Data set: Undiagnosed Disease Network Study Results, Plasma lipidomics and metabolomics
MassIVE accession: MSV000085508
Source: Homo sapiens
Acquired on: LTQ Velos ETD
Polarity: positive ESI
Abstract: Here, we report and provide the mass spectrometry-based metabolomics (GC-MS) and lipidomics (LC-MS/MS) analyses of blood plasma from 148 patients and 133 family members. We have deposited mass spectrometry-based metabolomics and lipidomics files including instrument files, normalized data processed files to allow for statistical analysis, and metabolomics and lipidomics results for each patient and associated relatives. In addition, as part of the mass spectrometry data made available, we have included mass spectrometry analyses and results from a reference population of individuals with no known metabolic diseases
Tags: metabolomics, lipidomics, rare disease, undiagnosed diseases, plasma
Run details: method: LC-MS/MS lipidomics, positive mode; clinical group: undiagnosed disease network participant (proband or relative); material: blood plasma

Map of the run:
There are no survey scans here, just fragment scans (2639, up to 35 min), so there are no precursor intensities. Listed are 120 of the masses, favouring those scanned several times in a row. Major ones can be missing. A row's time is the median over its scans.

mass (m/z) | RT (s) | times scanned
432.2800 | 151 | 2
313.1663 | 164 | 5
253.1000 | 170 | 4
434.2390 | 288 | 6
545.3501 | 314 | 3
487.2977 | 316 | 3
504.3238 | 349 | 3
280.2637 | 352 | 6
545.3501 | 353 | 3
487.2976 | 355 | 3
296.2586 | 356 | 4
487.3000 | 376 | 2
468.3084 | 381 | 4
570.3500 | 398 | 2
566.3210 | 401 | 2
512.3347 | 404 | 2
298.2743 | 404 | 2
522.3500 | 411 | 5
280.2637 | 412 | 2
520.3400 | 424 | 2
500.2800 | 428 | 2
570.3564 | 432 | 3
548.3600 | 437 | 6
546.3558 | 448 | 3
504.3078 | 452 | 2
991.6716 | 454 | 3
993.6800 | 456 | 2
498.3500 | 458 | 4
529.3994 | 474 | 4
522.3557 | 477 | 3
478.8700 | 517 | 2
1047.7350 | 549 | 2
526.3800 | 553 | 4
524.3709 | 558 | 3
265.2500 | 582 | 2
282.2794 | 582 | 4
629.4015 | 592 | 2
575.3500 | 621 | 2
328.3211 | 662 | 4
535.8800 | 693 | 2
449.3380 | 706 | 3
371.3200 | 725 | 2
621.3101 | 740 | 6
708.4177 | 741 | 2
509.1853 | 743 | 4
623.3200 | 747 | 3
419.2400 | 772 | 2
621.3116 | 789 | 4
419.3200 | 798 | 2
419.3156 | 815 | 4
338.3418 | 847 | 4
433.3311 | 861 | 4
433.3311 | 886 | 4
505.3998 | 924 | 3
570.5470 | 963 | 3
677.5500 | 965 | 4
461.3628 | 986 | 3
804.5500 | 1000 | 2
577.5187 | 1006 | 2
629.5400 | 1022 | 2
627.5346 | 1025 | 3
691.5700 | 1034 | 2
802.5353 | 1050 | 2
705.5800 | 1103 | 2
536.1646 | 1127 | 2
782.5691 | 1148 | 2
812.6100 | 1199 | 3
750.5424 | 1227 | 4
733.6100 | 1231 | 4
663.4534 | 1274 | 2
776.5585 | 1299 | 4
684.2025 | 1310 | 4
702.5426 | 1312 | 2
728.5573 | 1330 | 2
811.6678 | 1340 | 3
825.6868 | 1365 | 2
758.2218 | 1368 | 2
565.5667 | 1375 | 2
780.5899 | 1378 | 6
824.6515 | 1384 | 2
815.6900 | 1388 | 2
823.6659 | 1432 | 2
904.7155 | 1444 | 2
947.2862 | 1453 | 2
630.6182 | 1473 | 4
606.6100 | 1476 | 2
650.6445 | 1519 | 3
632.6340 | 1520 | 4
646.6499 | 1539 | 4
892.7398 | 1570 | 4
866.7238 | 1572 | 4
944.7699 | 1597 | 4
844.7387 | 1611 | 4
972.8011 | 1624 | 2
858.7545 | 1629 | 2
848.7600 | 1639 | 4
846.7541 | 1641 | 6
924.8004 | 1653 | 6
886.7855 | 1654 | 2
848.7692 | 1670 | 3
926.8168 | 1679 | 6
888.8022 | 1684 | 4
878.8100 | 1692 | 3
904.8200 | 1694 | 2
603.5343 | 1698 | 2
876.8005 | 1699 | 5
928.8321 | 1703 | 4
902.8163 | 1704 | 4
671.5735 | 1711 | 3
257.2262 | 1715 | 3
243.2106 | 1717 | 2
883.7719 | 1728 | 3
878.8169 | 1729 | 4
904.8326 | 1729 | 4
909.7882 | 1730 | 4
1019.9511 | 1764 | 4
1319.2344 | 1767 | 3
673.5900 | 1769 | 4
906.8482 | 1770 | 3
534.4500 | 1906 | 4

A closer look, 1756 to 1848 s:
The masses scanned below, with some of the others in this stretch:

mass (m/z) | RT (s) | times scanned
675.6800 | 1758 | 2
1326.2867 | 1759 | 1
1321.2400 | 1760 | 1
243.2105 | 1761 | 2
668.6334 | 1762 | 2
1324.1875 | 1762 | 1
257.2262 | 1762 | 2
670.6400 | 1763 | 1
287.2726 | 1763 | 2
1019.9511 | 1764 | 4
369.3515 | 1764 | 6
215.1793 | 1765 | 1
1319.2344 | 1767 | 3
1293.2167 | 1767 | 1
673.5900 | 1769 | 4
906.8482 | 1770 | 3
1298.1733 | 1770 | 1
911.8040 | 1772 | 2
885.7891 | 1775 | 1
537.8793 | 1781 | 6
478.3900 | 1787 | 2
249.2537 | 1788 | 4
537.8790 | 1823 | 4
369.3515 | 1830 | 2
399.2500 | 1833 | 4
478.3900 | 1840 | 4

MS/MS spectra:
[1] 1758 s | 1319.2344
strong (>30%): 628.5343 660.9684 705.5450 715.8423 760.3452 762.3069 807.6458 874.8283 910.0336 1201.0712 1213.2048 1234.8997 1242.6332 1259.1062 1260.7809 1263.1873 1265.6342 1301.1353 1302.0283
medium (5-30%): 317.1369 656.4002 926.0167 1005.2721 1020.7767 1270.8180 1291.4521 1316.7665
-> Composition C90H160NO4+; not identified further. Another ion of the same compound would help confirm this.

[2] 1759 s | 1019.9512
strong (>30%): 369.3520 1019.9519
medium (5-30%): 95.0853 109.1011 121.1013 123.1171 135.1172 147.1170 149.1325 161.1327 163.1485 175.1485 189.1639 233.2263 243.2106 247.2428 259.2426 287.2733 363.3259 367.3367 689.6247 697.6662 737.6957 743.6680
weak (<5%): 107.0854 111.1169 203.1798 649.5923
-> Likely formula C72H122O2 ([M+H]+, ion C72H123O2+). A better scan would help confirm this.
Annotated peaks:
95.0853 C7H11+
107.0854 C8H11+
109.1011 C8H13+
111.1169 C8H15+
121.1013 C9H13+
123.1171 C9H15+
135.1172 C10H15+
147.1170 C11H15+
149.1325 C11H17+
161.1327 C12H17+
163.1485 C12H19+
175.1485 C13H19+
189.1639 C14H21+
203.1798 C15H23+
233.2263 C17H29+
243.2106 C18H27+
247.2428 C18H31+
259.2426 C19H31+
287.2733 C21H35+
363.3259 C24H43O2+
367.3367 C27H43+
369.3520 C27H45+
649.5923 C45H77O2+
689.6247 C48H81O2+
697.6662 C51H85+
737.6957 C54H89+
743.6680 C52H87O2+
1019.9519 C72H123O2+ precursor
Chance of each structure for C72H122O2 [M+H]+:
CC(C)CCCC(C)C1CCC2C3CC=C4CC(CCCCCCCCC=CCCCCCCCC(=O)OC5CCC6(C)C(=CCC7C6CCC6(C)C(C(C)CCCC(C)C)CCC76)C5)CCC4(C)C3CCC12C 25%
other 75%

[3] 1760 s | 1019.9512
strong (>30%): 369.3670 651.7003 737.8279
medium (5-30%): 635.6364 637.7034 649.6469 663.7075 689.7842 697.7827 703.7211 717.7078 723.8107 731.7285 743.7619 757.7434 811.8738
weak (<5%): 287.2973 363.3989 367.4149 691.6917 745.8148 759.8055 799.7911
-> Ion formula probably C72H123O2+. A better scan would help confirm this. Some main peaks are unassigned, so the spectrum may be mixed.

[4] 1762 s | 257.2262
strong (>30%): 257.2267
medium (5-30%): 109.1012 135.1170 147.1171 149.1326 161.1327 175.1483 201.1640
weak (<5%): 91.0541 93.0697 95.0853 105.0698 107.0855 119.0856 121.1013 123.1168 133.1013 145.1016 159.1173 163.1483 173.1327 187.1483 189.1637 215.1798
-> Composition C19H29+; not identified further.
Annotated peaks:
93.0697 C7H9+
95.0853 C7H11+
105.0698 C8H9+
107.0855 C8H11+
109.1012 C8H13+
119.0856 C9H11+
121.1013 C9H13+
123.1168 C9H15+
133.1013 C10H13+
135.1170 C10H15+
145.1016 C11H13+
147.1171 C11H15+
149.1326 C11H17+
159.1173 C12H15+
161.1327 C12H17+
163.1483 C12H19+
173.1327 C13H17+
175.1483 C13H19+
187.1483 C14H19+
189.1637 C14H21+
201.1640 C15H21+
215.1798 C16H23+
257.2267 C19H29+ precursor

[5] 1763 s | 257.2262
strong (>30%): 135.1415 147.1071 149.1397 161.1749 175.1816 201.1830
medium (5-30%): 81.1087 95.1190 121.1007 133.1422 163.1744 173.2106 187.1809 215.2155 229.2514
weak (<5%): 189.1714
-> Composition C19H29+; not identified further. A better scan would help confirm this. Some main peaks are unassigned, so the spectrum may be mixed.

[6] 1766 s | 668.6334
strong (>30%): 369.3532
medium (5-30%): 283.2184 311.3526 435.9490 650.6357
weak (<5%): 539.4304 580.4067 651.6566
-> Level 3: CE 18:1 | C45H78O2 | [M+NH4]+. The chain is known only by its carbons and double bonds.
Annotated peaks:
369.3532 C27H45+

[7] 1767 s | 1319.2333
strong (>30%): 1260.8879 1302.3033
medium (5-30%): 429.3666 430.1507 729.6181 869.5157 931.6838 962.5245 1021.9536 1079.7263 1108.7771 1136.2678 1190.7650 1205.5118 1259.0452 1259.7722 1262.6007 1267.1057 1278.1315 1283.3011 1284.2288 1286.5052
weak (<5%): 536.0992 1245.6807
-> Composition C90H160NO4+; not identified further. Another ion of the same compound would help confirm this. Some main peaks are unassigned, so the spectrum may be mixed.

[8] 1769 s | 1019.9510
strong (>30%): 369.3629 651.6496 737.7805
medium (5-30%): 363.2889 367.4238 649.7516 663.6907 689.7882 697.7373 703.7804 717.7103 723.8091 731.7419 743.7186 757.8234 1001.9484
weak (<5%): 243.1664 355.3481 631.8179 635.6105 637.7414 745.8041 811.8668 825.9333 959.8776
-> Ion formula probably C72H123O2+. A better scan would help confirm this.

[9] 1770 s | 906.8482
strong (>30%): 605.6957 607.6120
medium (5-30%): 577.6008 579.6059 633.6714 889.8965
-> Ion formula probably C57H112NO6+.
Annotated peaks:
579.6059 C39H79O2+
605.6957 C43H89+

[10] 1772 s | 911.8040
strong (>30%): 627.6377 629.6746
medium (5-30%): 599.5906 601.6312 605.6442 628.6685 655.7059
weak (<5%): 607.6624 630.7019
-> Composition C57H108NaO6+; not identified further. A better scan would help confirm this.

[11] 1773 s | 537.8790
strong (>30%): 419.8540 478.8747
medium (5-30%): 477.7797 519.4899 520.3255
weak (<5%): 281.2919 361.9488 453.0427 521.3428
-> Likely inorganic or metal-containing ion. A better scan would help confirm this.

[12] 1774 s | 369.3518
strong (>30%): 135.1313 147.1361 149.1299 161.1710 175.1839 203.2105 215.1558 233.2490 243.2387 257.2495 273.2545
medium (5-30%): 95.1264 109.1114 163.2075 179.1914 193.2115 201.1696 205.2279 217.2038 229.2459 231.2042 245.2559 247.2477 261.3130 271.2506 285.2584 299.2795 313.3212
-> Ion formula probably C27H45+. A better scan would help confirm this. Some main peaks are unassigned, so the spectrum may be mixed.

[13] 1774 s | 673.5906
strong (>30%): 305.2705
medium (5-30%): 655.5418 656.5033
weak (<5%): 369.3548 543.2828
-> Composition C45H78NaO2+; not identified further. A better scan would help confirm this.

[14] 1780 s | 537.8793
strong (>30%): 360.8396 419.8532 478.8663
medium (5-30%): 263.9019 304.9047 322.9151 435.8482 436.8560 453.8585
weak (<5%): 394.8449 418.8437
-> Likely inorganic or metal-containing ion.

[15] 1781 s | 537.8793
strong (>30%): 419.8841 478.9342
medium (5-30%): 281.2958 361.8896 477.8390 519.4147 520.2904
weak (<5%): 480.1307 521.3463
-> Likely inorganic or metal-containing ion.

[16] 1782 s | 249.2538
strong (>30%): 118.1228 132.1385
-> Small ions: 132.1385 C7H18NO+, 118.1228 C6H16NO+.

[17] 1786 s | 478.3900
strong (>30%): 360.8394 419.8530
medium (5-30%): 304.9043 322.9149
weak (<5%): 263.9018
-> Ion formula probably C29H52NO4+. A better scan would help confirm this. Some main peaks are unassigned, so the spectrum may be mixed.

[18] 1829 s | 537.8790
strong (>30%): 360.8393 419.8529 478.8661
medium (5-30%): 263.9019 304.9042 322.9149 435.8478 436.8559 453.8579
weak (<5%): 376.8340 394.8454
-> Likely inorganic or metal-containing ion.

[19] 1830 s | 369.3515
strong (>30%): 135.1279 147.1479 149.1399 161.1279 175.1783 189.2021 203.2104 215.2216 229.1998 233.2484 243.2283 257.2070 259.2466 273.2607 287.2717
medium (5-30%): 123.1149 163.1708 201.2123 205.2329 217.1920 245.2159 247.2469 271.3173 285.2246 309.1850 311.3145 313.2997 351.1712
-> Ion formula probably C27H45+. A better scan would help confirm this. Some main peaks are unassigned, so the spectrum may be mixed.

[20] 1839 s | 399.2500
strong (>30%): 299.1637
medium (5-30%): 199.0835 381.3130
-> Composition C18H40O7P+; not identified further. A better scan would help confirm this.

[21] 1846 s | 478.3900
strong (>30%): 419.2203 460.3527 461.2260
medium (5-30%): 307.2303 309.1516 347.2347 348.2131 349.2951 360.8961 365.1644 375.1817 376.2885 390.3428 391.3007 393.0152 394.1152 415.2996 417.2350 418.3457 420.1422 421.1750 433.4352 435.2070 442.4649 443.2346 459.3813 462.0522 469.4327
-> Ion formula probably C29H52NO4+. A better scan would help confirm this.

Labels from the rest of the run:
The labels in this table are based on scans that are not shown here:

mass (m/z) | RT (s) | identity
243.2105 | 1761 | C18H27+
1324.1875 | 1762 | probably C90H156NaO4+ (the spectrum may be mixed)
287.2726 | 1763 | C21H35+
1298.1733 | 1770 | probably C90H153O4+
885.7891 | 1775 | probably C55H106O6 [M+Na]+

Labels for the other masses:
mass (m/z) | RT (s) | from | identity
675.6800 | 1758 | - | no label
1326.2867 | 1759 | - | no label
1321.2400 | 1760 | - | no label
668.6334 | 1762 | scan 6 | CE 18:1, C45H78O2 [M+NH4]+
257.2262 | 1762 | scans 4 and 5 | C19H29+
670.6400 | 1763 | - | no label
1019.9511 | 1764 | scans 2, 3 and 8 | probably C72H122O2 [M+H]+
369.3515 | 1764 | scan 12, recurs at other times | tentatively C27H45+ (the spectrum may be mixed) (perhaps background, or a peak's tail)
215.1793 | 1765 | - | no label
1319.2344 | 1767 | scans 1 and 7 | probably C90H160NO4+
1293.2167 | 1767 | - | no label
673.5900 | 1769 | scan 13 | probably C45H78NaO2+
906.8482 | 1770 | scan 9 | tentatively C57H112NO6+
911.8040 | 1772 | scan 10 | probably C57H108NaO6+
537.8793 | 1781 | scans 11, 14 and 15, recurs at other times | probably an inorganic or metal-containing ion (perhaps background, or a peak's tail)
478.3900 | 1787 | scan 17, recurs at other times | tentatively C29H52NO4+ (the spectrum may be mixed) (perhaps background, or a peak's tail)
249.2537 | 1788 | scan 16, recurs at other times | no label (perhaps background, or a peak's tail)
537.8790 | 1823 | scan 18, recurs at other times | probably an inorganic or metal-containing ion (perhaps background, or a peak's tail)
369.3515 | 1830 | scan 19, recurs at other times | tentatively C27H45+ (the spectrum may be mixed) (perhaps background, or a peak's tail)
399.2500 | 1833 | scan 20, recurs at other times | probably C18H40O7P+ (perhaps background, or a peak's tail)
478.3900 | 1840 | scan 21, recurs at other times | tentatively C29H52NO4+ (perhaps background, or a peak's tail)